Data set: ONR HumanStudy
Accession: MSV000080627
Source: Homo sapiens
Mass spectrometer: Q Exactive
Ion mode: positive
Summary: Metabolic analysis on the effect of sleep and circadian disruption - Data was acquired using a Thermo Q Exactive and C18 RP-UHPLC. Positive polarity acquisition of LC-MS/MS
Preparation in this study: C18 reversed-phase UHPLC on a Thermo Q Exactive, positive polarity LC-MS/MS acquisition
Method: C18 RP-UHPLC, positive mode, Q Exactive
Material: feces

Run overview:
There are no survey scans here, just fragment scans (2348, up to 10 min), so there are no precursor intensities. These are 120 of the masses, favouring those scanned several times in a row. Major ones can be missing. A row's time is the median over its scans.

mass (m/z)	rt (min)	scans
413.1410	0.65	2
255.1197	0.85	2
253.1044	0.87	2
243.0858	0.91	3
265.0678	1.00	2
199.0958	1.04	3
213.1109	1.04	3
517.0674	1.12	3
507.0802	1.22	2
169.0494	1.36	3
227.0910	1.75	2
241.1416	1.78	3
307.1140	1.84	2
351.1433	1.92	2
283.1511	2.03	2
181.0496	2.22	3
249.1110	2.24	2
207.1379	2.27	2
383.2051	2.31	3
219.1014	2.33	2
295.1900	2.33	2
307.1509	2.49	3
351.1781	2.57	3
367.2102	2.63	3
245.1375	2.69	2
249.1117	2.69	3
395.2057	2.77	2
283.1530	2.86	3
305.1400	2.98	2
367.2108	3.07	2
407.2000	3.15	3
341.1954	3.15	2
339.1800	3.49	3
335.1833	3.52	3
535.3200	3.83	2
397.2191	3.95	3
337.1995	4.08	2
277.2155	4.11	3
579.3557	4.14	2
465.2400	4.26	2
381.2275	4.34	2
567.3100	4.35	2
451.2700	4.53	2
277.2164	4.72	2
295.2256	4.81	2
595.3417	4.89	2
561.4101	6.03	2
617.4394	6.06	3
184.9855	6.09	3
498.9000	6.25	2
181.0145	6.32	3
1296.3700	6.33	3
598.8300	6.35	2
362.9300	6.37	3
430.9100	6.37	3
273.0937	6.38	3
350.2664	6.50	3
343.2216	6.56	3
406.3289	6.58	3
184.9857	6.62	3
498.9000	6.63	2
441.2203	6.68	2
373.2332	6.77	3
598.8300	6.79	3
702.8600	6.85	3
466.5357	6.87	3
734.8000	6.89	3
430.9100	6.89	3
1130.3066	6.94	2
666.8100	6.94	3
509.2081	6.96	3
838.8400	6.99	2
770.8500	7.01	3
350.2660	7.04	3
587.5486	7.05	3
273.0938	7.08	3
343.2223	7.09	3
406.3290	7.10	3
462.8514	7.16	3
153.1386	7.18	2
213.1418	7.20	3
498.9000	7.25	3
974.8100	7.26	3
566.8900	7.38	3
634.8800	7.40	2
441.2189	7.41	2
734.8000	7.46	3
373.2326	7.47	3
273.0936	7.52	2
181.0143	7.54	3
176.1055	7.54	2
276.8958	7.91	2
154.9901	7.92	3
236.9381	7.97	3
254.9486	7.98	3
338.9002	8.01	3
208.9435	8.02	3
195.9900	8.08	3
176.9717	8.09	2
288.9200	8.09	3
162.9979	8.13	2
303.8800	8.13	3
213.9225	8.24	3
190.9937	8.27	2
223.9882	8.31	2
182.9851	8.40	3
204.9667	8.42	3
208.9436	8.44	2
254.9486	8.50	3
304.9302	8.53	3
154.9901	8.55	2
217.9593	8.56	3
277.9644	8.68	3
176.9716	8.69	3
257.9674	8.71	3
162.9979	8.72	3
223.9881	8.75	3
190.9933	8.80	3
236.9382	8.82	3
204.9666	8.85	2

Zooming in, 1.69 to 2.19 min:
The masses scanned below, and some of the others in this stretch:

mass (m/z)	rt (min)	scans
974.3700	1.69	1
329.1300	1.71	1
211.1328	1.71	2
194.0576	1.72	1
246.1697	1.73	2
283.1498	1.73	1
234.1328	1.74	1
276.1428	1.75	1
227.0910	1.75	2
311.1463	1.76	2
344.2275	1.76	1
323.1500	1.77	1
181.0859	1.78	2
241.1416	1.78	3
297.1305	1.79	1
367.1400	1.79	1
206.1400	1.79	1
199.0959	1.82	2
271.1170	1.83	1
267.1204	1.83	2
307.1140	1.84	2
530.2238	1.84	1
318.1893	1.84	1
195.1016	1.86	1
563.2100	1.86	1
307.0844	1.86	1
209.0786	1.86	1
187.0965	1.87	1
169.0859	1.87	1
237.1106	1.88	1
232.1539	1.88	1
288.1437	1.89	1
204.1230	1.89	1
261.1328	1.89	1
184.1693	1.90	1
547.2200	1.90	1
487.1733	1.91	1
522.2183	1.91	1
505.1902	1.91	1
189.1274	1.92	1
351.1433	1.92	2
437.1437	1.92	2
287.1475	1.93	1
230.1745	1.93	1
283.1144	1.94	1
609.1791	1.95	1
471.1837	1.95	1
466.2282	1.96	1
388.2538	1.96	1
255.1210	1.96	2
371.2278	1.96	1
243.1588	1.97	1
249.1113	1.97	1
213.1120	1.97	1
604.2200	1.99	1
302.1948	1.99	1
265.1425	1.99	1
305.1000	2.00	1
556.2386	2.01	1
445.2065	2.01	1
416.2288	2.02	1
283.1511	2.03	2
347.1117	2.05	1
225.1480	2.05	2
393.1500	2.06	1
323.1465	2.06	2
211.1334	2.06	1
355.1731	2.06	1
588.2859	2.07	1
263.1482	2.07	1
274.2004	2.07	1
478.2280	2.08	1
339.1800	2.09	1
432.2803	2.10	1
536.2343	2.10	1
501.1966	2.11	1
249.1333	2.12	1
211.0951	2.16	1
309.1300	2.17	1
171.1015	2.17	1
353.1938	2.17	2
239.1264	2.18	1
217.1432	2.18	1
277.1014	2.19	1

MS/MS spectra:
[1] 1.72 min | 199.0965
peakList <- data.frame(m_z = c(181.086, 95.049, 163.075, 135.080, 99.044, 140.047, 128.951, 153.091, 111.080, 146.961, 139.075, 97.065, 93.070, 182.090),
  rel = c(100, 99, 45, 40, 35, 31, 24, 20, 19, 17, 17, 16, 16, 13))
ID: Ion formula C10H15O4+; adduct and structure open.
Annotated peaks:
181.086 = C10H13O3+
163.075 = C10H11O2+
153.091 = C9H13O2+
139.075 = C8H11O2+
111.080 = C7H11O+
99.044 = C5H7O2+
97.065 = C6H9O+
95.049 = C6H7O+
93.070 = C7H9+

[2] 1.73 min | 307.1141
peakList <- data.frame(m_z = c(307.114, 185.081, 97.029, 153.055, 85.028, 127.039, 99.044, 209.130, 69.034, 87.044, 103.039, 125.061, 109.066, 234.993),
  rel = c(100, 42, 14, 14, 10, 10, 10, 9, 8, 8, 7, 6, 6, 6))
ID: Tentative composition C14H20NaO6+. This spectrum alone may not be enough to confirm it.
Annotated peaks:
307.114 = precursor
185.081 = C9H13O4+
153.055 = C8H9O3+
127.039 = C6H7O3+
125.061 = C7H9O2+
109.066 = C7H9O+
103.039 = C4H7O3+
99.044 = C5H7O2+
97.029 = C5H5O2+
87.044 = C4H7O2+
85.028 = C4H5O2+
69.034 = C4H5O+
Ranked candidates for C14H20O6 [M+Na]+:
Clonostachydiol, CC1CCC(O)C=CC(=O)OC(C)C(O)C=CC(=O)O1 16%
not listed 84%

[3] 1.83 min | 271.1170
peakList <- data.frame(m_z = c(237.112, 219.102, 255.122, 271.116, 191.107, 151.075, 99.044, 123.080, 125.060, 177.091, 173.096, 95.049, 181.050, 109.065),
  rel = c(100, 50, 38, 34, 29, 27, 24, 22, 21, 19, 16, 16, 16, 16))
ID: Tentative composition C13H19O6+.
Annotated peaks:
271.116 = precursor
191.107 = C12H15O2+
181.050 = C9H9O4+
177.091 = C11H13O2+
173.096 = C12H13O+
151.075 = C9H11O2+
125.060 = C7H9O2+
109.065 = C7H9O+
99.044 = C5H7O2+
95.049 = C6H7O+

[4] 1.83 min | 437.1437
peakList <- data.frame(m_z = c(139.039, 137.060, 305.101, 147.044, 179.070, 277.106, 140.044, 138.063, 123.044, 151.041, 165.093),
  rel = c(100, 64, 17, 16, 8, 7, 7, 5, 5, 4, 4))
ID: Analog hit: a known compound | OCC1OC(Oc2cc(O)c3c(c2)OC(c2ccc(O)c(O)c2)C(O)C3)C(O)C1O | [M+H]+ | delta +14.0157 | +CH2. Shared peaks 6, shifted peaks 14. That gives C21H24O10 ([M+H]+). Suggests one more CH2 (methylated form or homolog). Treat the relationship as a lead only.
Annotated peaks:
305.101 = C16H17O6+
179.070 = C10H11O3+
147.044 = C9H7O2+
139.039 = C7H7O3+
137.060 = C8H9O2+
123.044 = C7H7O2+

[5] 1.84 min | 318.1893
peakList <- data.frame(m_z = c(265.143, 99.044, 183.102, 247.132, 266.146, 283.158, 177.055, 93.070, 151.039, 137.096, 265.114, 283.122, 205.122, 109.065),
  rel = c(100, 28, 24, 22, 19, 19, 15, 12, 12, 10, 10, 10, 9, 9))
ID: Probably not a sample metabolite as such: calcium adduct ion, CaC15H34O2S+.

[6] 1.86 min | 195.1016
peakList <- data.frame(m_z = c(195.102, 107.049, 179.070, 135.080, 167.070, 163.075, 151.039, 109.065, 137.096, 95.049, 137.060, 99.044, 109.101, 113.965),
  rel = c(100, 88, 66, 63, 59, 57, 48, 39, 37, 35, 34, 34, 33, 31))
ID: Ion formula C11H15O3+; adduct and structure open.
Annotated peaks:
195.102 = precursor
179.070 = C10H11O3+
167.070 = C9H11O3+
163.075 = C10H11O2+
151.039 = C8H7O3+
137.096 = C9H13O+
137.060 = C8H9O2+
109.101 = C8H13+
109.065 = C7H9O+
107.049 = C7H7O+
99.044 = C5H7O2+
95.049 = C6H7O+
Ranked candidates for C11H14O3 [M+H]+:
2,6-Dimethoxy-4-(1-propenyl)phenol, CC=Cc1cc(OC)c(O)c(OC)c1 12%
not listed 88%

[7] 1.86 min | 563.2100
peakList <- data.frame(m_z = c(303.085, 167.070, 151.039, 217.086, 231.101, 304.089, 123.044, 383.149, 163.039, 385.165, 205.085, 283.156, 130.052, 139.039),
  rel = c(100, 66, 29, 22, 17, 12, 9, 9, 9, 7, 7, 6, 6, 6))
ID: Tentative composition C28H35O12+.
Annotated peaks:
385.165 = C22H25O6+
383.149 = C22H23O6+
303.085 = C16H15O6+
283.156 = C15H23O5+
231.101 = C14H15O3+
217.086 = C13H13O3+
205.085 = C12H13O3+
167.070 = C9H11O3+
163.039 = C9H7O3+
151.039 = C8H7O3+
139.039 = C7H7O3+
123.044 = C7H7O2+

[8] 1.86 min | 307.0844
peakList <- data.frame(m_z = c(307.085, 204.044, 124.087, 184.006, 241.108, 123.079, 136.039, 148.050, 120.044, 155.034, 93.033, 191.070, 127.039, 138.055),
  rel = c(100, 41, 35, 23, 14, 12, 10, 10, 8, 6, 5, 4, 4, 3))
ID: Likely Cc1cc(C)nc(NS(=O)(=O)c2ccc(NC=O)cc2)n1 (C13H14N4O3S, [M+H]+).
Annotated peaks:
307.085 = precursor
241.108 = C13H13N4O+
204.044 = C6H10N3O3S+
191.070 = C11H11O3+
184.006 = C7H6NO3S+
148.050 = C7H6N3O+
138.055 = C7H8NO2+
136.039 = C7H6NO2+
127.039 = C6H7O3+
124.087 = C6H10N3+
120.044 = C7H6NO+
93.033 = C6H5O+
Ranked candidates for C13H14N4O3S [M+H]+:
Cc1cc(C)nc(NS(=O)(=O)c2ccc(NC=O)cc2)n1 72%
not listed 28%

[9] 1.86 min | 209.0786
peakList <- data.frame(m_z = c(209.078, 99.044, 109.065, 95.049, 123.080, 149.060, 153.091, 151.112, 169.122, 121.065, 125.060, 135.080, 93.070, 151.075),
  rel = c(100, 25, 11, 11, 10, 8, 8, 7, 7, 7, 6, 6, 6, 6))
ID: Tentative composition C11H13O4+. A better scan would help confirm this.
Annotated peaks:
209.078 = precursor
153.091 = C9H13O2+
151.075 = C9H11O2+
149.060 = C9H9O2+
125.060 = C7H9O2+
121.065 = C8H9O+
109.065 = C7H9O+
99.044 = C5H7O2+
95.049 = C6H7O+
93.070 = C7H9+
Ranked candidates for C11H12O4 [M+H]+:
4,6,7-trimethoxy-1-benzofuran, COc1cc(OC)c2ccoc2c1OC 13%
4,5,7-trimethoxy-2-benzofuran, COc1cc(OC)c2cocc2c1OC 3%
not listed 84%

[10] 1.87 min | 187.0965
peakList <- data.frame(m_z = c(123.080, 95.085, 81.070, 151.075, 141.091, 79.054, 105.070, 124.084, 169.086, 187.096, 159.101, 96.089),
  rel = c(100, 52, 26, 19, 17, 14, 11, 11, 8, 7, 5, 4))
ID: Ion formula C9H15O4+; adduct and structure open.
Annotated peaks:
187.096 = precursor
169.086 = C9H13O3+
159.101 = C8H15O3+
151.075 = C9H11O2+
141.091 = C8H13O2+
105.070 = C8H9+
95.085 = C7H11+
81.070 = C6H9+
79.054 = C6H7+

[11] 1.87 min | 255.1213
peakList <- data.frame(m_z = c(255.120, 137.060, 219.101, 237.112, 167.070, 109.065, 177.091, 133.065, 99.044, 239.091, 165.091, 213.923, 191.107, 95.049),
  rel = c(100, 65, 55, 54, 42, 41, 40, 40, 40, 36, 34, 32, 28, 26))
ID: Tentative composition C13H19O5+. Another ion of the same compound would help confirm this.
Annotated peaks:
255.120 = precursor
239.091 = C12H15O5+
237.112 = C13H17O4+
219.101 = C13H15O3+
191.107 = C12H15O2+
177.091 = C11H13O2+
167.070 = C9H11O3+
165.091 = C10H13O2+
137.060 = C8H9O2+
133.065 = C9H9O+
109.065 = C7H9O+
99.044 = C5H7O2+
95.049 = C6H7O+

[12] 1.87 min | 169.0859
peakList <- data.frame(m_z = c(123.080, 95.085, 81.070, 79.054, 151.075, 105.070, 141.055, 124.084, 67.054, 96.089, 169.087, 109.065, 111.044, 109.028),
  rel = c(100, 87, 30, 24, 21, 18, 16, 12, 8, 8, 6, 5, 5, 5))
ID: Ion formula C9H13O3+; adduct and structure open.
Annotated peaks:
169.087 = precursor
151.075 = C9H11O2+
141.055 = C7H9O3+
111.044 = C6H7O2+
109.065 = C7H9O+
109.028 = C6H5O2+
105.070 = C8H9+
95.085 = C7H11+
81.070 = C6H9+
79.054 = C6H7+
67.054 = C5H7+

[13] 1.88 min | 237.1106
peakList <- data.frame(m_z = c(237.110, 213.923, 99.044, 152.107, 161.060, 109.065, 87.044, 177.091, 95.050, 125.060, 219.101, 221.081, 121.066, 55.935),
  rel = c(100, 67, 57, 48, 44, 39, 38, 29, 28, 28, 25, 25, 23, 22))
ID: Tentative composition C13H17O4+. A better scan would help confirm this.
Annotated peaks:
237.110 = precursor
221.081 = C12H13O4+
219.101 = C13H15O3+
177.091 = C11H13O2+
161.060 = C10H9O2+
125.060 = C7H9O2+
121.066 = C8H9O+
109.065 = C7H9O+
99.044 = C5H7O2+
95.050 = C6H7O+
87.044 = C4H7O2+

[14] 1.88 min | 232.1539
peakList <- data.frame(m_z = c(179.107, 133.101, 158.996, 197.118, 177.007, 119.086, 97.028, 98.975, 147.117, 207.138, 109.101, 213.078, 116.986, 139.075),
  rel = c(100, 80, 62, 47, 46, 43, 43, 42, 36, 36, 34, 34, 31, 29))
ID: Tentative composition C11H22NO4+.
Annotated peaks:
197.118 = C11H17O3+
179.107 = C11H15O2+
139.075 = C8H11O2+
133.101 = C10H13+
119.086 = C9H11+
109.101 = C8H13+
97.028 = C5H5O2+

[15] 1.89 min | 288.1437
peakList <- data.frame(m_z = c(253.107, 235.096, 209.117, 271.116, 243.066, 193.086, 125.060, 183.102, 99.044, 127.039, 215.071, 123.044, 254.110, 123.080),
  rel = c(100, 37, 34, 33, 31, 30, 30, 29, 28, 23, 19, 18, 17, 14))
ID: Likely formula C13H18O6 ([M+NH4]+, ion C13H22NO6+).
Annotated peaks:
271.116 = C13H19O6+
253.107 = C13H17O5+
235.096 = C13H15O4+
209.117 = C12H17O3+
193.086 = C11H13O3+
183.102 = C10H15O3+
127.039 = C6H7O3+
125.060 = C7H9O2+
123.044 = C7H7O2+
99.044 = C5H7O2+
Ranked candidates for C13H18O6 [M+NH4]+:
3,6,9,12-tetraoxotridecanoic acid, CC(=O)CCC(=O)CCC(=O)CCC(=O)CC(=O)O 15%
CC(=O)C1(C)CC2(CC(C)(C(C)O)OC2=O)C(=O)O1 (in silico) 3%
not listed 82%

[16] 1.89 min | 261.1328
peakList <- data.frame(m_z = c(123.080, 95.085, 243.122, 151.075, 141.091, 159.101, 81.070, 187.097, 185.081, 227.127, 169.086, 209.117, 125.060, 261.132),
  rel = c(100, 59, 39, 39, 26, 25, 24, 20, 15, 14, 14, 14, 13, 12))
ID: Tentative composition C12H21O6+. A better scan would help confirm this.
Annotated peaks:
261.132 = precursor
243.122 = C12H19O5+
187.097 = C9H15O4+
185.081 = C9H13O4+
169.086 = C9H13O3+
159.101 = C8H15O3+
151.075 = C9H11O2+
141.091 = C8H13O2+
125.060 = C7H9O2+
95.085 = C7H11+
81.070 = C6H9+

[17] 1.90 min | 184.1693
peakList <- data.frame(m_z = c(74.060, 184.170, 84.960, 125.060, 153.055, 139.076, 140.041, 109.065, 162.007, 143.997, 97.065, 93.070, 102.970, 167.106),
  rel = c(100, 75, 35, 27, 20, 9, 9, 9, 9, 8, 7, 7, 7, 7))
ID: Likely formula C11H21NO ([M+H]+, ion C11H22NO+).
Annotated peaks:
184.170 = precursor
97.065 = C6H9O+
93.070 = C7H9+
74.060 = C3H8NO+

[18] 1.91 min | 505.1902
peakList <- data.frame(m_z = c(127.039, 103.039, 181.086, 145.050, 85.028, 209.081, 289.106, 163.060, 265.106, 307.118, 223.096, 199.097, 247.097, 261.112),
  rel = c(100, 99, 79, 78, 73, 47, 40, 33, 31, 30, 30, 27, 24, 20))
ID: Likely formula C22H32O13 ([M+H]+, ion C22H33O13+).
Annotated peaks:
307.118 = C16H19O6+
265.106 = C14H17O5+
261.112 = C15H17O4+
247.097 = C14H15O4+
223.096 = C12H15O4+
209.081 = C11H13O4+
199.097 = C10H15O4+
181.086 = C10H13O3+
163.060 = C6H11O5+
145.050 = C6H9O4+
127.039 = C6H7O3+
103.039 = C4H7O3+
85.028 = C4H5O2+

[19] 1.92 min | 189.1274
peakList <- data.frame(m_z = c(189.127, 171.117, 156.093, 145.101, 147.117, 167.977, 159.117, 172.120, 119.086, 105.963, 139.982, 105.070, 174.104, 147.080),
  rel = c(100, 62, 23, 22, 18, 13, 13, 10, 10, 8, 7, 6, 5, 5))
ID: Ion formula C13H17O+; adduct and structure open.
Annotated peaks:
189.127 = precursor
171.117 = C13H15+
159.117 = C12H15+
147.117 = C11H15+
147.080 = C10H11O+
145.101 = C11H13+
119.086 = C9H11+
105.070 = C8H9+

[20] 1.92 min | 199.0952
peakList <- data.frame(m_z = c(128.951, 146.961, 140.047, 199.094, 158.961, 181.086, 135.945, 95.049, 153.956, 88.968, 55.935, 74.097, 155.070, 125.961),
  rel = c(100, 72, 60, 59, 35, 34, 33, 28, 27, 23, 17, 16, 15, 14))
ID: Ion formula C10H15O4+; adduct and structure open. A better scan would help confirm this. Some main peaks are unassigned, so the spectrum may be mixed.

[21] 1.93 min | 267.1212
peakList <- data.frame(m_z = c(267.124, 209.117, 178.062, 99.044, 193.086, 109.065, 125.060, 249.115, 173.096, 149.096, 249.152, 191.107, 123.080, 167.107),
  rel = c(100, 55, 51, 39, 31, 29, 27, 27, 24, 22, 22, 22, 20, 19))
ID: Tentative formulas, best first: C14H19O5+, score 0.34.

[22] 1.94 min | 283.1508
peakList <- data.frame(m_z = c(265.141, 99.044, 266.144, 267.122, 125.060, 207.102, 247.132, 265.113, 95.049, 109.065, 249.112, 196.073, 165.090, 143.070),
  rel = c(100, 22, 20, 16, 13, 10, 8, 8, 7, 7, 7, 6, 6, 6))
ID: Mass differences fit H2O to 265.141. Tentative formulas, best first: C13H24NaO5+, score 0.10.

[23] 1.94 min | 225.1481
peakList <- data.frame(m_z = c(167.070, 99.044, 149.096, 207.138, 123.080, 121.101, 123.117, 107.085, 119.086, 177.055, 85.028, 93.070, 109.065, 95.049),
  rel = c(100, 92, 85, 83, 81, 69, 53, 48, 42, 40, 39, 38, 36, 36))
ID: Ion formula C13H21O3+; adduct and structure open.
Annotated peaks:
207.138 = C13H19O2+
167.070 = C9H11O3+
149.096 = C10H13O+
123.117 = C9H15+
119.086 = C9H11+
109.065 = C7H9O+
107.085 = C8H11+
99.044 = C5H7O2+
95.049 = C6H7O+
93.070 = C7H9+
85.028 = C4H5O2+

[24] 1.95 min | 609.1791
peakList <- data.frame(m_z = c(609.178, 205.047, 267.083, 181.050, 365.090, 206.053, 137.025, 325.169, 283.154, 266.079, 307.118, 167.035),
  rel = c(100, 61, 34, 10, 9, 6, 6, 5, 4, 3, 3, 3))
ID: Likely formula C26H34O15 ([M+Na]+, ion C26H34NaO15+).
Annotated peaks:
609.178 = precursor
307.118 = C16H19O6+
267.083 = C11H16NaO6+
205.047 = C9H10NaO4+
181.050 = C9H9O4+
167.035 = C8H7O4+
Ranked candidates for C26H34O15 [M+Na]+:
COc1cc(C(=O)OCC2OC(OC(CO)C(O)c3cc(OC)c(O)c(OC)c3)C(O)C(O)C2O)cc(OC)c1O 22%
COc1cc(C(=O)OCC2OC(Oc3c(OC)cc(C(O)C(O)CO)cc3OC)C(O)C(O)C2O)cc(OC)c1O (in silico) 15%
not listed 63%

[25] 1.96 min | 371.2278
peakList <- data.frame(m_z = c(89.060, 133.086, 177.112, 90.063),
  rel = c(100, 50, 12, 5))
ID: Best structure, with high confidence: Octaethylene glycol, OCCOCCOCCOCCOCCOCCOCCOCCO (C16H34O9, [M+H]+). Likely class: Organooxygen compounds.
Annotated peaks:
177.112 = C8H17O4+
133.086 = C6H13O3+
89.060 = C4H9O2+
Ranked candidates for C16H34O9 [M+H]+:
Octaethylene glycol, OCCOCCOCCOCCOCCOCCOCCOCCO 92%
not listed 8%

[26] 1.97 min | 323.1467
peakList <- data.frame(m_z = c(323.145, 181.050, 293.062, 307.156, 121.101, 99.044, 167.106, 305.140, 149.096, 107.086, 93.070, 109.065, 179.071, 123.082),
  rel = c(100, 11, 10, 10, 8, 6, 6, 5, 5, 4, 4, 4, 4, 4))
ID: Tentative composition C15H24NaO6+. A better scan would help confirm this.
Annotated peaks:
323.145 = precursor
181.050 = C9H9O4+
179.071 = C10H11O3+
167.106 = C10H15O2+
149.096 = C10H13O+
109.065 = C7H9O+
107.086 = C8H11+
99.044 = C5H7O2+
93.070 = C7H9+

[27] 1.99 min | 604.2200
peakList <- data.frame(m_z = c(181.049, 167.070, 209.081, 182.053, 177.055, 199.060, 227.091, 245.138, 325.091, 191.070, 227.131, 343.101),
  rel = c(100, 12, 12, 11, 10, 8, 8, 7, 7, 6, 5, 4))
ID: Elutes with scan 24, and together they fit one molecule, C26H34O15, as [M+Na]+ there and [M+NH4]+ here. Tentatively COc1cc(C(=O)OCC2OC(OC(CO)C(O)c3cc(OC)c(O)c(OC)c3)C(O)C(O)C2O)cc(OC)c1O or a related isomer (C26H34O15, [M+NH4]+).
Annotated peaks:
343.101 = C15H19O9+
325.091 = C15H17O8+
245.138 = C12H21O5+
227.091 = C11H15O5+
209.081 = C11H13O4+
199.060 = C9H11O5+
191.070 = C11H11O3+
181.049 = C9H9O4+
177.055 = C10H9O3+
167.070 = C9H11O3+
Ranked candidates for C26H34O15 [M+NH4]+:
COc1cc(C(=O)OCC2OC(OC(CO)C(O)c3cc(OC)c(O)c(OC)c3)C(O)C(O)C2O)cc(OC)c1O 34%
COc1cc(C(=O)OCC2OC(Oc3c(OC)cc(C(O)C(O)CO)cc3OC)C(O)C(O)C2O)cc(OC)c1O (in silico) 4%
not listed 62%

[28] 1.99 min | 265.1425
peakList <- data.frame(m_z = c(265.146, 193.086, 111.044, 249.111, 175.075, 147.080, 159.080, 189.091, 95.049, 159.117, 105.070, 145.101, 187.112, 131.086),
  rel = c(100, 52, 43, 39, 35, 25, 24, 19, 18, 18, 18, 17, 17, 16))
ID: Ion formula C15H21O4+; adduct and structure open.
Annotated peaks:
265.146 = precursor
249.111 = C14H17O4+
193.086 = C11H13O3+
189.091 = C12H13O2+
187.112 = C13H15O+
175.075 = C11H11O2+
159.117 = C12H15+
159.080 = C11H11O+
147.080 = C10H11O+
145.101 = C11H13+
131.086 = C10H11+
111.044 = C6H7O2+
105.070 = C8H9+
95.049 = C6H7O+

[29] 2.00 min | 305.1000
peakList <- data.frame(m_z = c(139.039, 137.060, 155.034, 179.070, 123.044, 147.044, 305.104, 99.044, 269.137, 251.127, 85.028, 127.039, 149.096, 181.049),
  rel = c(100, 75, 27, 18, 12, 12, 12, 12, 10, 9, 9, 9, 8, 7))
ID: Ion formula C16H17O6+; adduct and structure open.
Annotated peaks:
305.104 = precursor
181.049 = C9H9O4+
179.070 = C10H11O3+
155.034 = C7H7O4+
149.096 = C10H13O+
147.044 = C9H7O2+
139.039 = C7H7O3+
137.060 = C8H9O2+
127.039 = C6H7O3+
123.044 = C7H7O2+
99.044 = C5H7O2+
85.028 = C4H5O2+

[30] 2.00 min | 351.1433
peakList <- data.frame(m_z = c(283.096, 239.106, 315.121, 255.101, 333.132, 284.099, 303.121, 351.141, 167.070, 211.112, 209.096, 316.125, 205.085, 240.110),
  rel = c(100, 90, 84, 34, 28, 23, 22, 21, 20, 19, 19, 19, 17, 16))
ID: Mass differences fit H2O to 333.132, 2 H2O to 315.121, C6H10O4 to 205.085. Tentative formulas, best first: C16H24NaO7+, score 0.24.

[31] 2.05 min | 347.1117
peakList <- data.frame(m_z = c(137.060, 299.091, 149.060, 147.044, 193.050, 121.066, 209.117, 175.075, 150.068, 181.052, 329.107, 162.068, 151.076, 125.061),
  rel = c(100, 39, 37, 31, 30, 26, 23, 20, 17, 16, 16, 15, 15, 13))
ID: Ion formula C18H19O7+; adduct and structure open.
Annotated peaks:
299.091 = C17H15O5+
193.050 = C10H9O4+
175.075 = C11H11O2+
151.076 = C9H11O2+
149.060 = C9H9O2+
147.044 = C9H7O2+
137.060 = C8H9O2+
125.061 = C7H9O2+
121.066 = C8H9O+
Ranked candidates for C18H20O8 [M+H-H2O]+:
guaiacylglycerol-beta-vanillic acid ether, COc1cc(C(O)C(CO)Oc2ccc(C(=O)O)cc2OC)ccc1O 10%
not listed 90%

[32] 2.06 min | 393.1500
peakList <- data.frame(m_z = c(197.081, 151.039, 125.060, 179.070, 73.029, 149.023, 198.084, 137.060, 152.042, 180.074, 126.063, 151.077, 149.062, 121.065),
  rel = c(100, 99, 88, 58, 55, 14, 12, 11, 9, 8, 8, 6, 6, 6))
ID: Ion formula C20H25O8+; adduct and structure open.
Annotated peaks:
197.081 = C10H13O4+
179.070 = C10H11O3+
151.039 = C8H7O3+
149.023 = C8H5O3+
137.060 = C8H9O2+
125.060 = C7H9O2+
121.065 = C8H9O+
73.029 = C3H5O2+

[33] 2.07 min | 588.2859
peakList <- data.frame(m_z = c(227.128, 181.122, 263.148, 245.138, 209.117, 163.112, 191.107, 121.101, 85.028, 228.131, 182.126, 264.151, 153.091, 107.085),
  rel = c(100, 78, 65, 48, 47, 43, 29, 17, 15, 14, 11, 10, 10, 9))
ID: Ion formula C24H46NO15+; adduct and structure open.
Annotated peaks:
263.148 = C12H23O6+
245.138 = C12H21O5+
227.128 = C12H19O4+
209.117 = C12H17O3+
191.107 = C12H15O2+
181.122 = C11H17O2+
163.112 = C11H15O+
153.091 = C9H13O2+
107.085 = C8H11+
85.028 = C4H5O2+

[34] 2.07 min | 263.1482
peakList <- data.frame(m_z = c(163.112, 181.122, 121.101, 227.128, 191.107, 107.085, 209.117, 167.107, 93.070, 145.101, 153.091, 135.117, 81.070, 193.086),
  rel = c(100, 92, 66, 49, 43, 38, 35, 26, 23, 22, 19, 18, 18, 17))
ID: Likely formula C12H22O6 ([M+H]+, ion C12H23O6+).
Annotated peaks:
227.128 = C12H19O4+
209.117 = C12H17O3+
193.086 = C11H13O3+
191.107 = C12H15O2+
181.122 = C11H17O2+
167.107 = C10H15O2+
163.112 = C11H15O+
153.091 = C9H13O2+
145.101 = C11H13+
135.117 = C10H15+
107.085 = C8H11+
93.070 = C7H9+
81.070 = C6H9+

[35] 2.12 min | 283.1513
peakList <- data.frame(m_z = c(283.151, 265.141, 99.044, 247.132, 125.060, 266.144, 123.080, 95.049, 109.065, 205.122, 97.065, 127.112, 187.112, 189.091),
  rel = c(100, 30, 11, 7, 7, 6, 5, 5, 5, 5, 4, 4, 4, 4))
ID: Tentative composition C15H23O5+. Another ion of the same compound would help confirm this.
Annotated peaks:
283.151 = precursor
265.141 = C15H21O4+
247.132 = C15H19O3+
205.122 = C13H17O2+
189.091 = C12H13O2+
187.112 = C13H15O+
127.112 = C8H15O+
125.060 = C7H9O2+
109.065 = C7H9O+
99.044 = C5H7O2+
97.065 = C6H9O+
95.049 = C6H7O+

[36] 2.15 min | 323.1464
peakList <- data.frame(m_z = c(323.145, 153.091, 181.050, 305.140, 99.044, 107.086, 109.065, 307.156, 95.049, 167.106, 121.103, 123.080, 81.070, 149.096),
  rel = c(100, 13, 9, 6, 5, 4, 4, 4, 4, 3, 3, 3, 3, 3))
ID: Likely formula C15H24O6 ([M+Na]+, ion C15H24NaO6+). A better scan would help confirm this.
Annotated peaks:
323.145 = precursor
181.050 = C9H9O4+
167.106 = C10H15O2+
153.091 = C9H13O2+
149.096 = C10H13O+
109.065 = C7H9O+
107.086 = C8H11+
99.044 = C5H7O2+
95.049 = C6H7O+
81.070 = C6H9+

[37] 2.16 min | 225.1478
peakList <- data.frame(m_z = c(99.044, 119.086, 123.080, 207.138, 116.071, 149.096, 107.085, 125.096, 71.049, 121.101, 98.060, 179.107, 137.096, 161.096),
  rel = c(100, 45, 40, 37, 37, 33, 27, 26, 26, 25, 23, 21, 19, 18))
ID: Likely formula C13H20O3 ([M+H]+, ion C13H21O3+).
Annotated peaks:
207.138 = C13H19O2+
179.107 = C11H15O2+
161.096 = C11H13O+
149.096 = C10H13O+
137.096 = C9H13O+
119.086 = C9H11+
107.085 = C8H11+
99.044 = C5H7O2+
71.049 = C4H7O+

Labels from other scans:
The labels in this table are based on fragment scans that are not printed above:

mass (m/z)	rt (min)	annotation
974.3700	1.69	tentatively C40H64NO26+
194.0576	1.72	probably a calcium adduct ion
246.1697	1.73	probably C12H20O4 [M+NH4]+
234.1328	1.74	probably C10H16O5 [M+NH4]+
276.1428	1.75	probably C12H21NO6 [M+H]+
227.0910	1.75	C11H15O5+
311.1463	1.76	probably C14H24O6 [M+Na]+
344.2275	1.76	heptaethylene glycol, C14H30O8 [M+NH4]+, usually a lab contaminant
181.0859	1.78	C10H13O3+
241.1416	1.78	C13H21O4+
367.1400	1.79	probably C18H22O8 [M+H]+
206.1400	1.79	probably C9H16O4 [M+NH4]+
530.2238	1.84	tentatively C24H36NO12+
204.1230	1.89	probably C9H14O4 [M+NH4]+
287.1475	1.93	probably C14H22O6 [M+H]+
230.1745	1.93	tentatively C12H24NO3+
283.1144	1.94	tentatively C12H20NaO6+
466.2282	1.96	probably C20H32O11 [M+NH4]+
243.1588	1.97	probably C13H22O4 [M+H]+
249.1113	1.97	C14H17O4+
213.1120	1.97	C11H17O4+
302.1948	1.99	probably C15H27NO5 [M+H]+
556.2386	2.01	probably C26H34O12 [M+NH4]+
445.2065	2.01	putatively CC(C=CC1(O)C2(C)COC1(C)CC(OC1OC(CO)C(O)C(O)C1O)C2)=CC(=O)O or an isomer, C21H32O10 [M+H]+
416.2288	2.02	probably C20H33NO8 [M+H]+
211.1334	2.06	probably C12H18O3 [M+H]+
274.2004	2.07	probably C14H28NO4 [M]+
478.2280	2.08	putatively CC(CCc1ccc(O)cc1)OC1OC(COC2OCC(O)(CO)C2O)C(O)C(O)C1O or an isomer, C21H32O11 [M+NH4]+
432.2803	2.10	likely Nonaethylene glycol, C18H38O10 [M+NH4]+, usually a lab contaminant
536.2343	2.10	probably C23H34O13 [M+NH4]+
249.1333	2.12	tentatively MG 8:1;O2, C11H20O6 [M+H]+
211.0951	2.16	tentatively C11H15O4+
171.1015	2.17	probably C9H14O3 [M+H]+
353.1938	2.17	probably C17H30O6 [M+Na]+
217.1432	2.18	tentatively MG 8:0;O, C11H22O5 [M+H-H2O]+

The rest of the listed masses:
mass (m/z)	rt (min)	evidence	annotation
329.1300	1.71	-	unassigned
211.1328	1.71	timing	probably [M+H-H2O]+ of the molecule that gives 246.1697 (C12H20O4)
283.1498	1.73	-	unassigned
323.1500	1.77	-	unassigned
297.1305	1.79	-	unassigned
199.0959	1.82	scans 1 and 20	C10H15O4+
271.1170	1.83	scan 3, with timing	probably [M+H]+ of the molecule that gives 288.1437 (C13H18O6)
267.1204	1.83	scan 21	unassigned
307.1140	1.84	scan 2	tentatively C14H20NaO6+
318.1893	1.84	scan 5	probably a calcium adduct ion
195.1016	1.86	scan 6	C11H15O3+
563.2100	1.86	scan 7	tentatively C28H35O12+
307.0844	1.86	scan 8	likely Cc1cc(C)nc(NS(=O)(=O)c2ccc(NC=O)cc2)n1, C13H14N4O3S [M+H]+
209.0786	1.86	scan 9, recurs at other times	tentatively C11H13O4+ (perhaps background, or a peak's tail)
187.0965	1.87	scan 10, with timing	probably [M+H]+ of the molecule that gives 204.1230 (C9H14O4)
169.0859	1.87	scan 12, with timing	probably [M+H-H2O]+ of the molecule that gives 204.1230 (C9H14O4)
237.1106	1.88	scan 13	tentatively C13H17O4+
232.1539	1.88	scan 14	tentatively C11H22NO4+
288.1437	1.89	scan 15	probably C13H18O6 [M+NH4]+
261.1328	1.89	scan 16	tentatively C12H21O6+
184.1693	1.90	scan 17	probably C11H21NO [M+H]+
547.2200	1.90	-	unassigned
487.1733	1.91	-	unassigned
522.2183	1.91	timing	probably [M+NH4]+ of the molecule that gives 505.1902 (C22H32O13)
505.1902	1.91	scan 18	probably C22H32O13 [M+H]+
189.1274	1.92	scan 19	C13H17O+
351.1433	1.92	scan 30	unassigned
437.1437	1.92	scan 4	probably C21H24O10 [M+H]+
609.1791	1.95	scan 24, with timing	probably [M+Na]+ of the molecule that gives 604.2200 (C26H34O15)
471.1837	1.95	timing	probably [M+Na]+ of the molecule that gives 466.2282 (C20H32O11)
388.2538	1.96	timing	probably [M+NH4]+ of the molecule that gives 371.2278 (Octaethylene glycol), usually a lab contaminant
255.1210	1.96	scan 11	tentatively C13H19O5+
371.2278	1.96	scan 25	Octaethylene glycol, C16H34O9 [M+H]+, usually a lab contaminant
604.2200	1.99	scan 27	tentatively COc1cc(C(=O)OCC2OC(OC(CO)C(O)c3cc(OC)c(O)c(OC)c3)C(O)C(O)C2O)cc(OC)c1O or an isomer, C26H34O15 [M+NH4]+
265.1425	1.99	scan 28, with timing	C15H21O4+, though it may just be [M+Na]+ of the molecule that gives 243.1588 (C13H22O4)
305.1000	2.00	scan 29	C16H17O6+
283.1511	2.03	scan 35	tentatively C15H23O5+
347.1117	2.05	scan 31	C18H19O7+
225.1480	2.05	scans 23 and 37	probably C13H20O3 [M+H]+
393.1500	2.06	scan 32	C20H25O8+
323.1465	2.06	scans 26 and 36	probably C15H24O6 [M+Na]+
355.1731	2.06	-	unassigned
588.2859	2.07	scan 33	C24H46NO15+
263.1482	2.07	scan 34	probably C12H22O6 [M+H]+
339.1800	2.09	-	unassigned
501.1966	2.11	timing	probably [M+H-H2O]+ of the molecule that gives 536.2343 (C23H34O13)
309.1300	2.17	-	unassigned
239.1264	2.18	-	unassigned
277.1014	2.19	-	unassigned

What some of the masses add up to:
- At 1.73 min, 2 masses probably come from one molecule, C12H20O4: 246.1697 [M+NH4]+ and 211.1328 [M+H-H2O]+.
- At 1.89 min, 2 masses probably come from one molecule, C13H18O6: 288.1437 [M+NH4]+ and 271.1170 [M+H]+.
- At 1.89 min, 3 masses probably come from one molecule, C9H14O4: 204.1230 [M+NH4]+, 187.0965 [M+H]+ and 169.0859 [M+H-H2O]+.
- At 1.91 min, 2 masses probably come from one molecule, C22H32O13: 505.1902 [M+H]+ and 522.2183 [M+NH4]+.
- At 1.96 min, 2 masses probably come from one molecule, C20H32O11: 466.2282 [M+NH4]+ and 471.1837 [M+Na]+.
- At 1.96 min, 2 masses probably come from one molecule, Octaethylene glycol (C16H34O9), usually a lab contaminant: 371.2278 [M+H]+ and 388.2538 [M+NH4]+.
- At 1.99 min, 2 masses probably come from one molecule, tentatively COc1cc(C(=O)OCC2OC(OC(CO)C(O)c3cc(OC)c(O)c(OC)c3)C(O)C(O)C2O)cc(OC)c1O or an isomer (C26H34O15): 604.2200 [M+NH4]+ and 609.1791 [M+Na]+.
- At 2.10 min, 2 masses probably come from one molecule, C23H34O13: 536.2343 [M+NH4]+ and 501.1966 [M+H-H2O]+.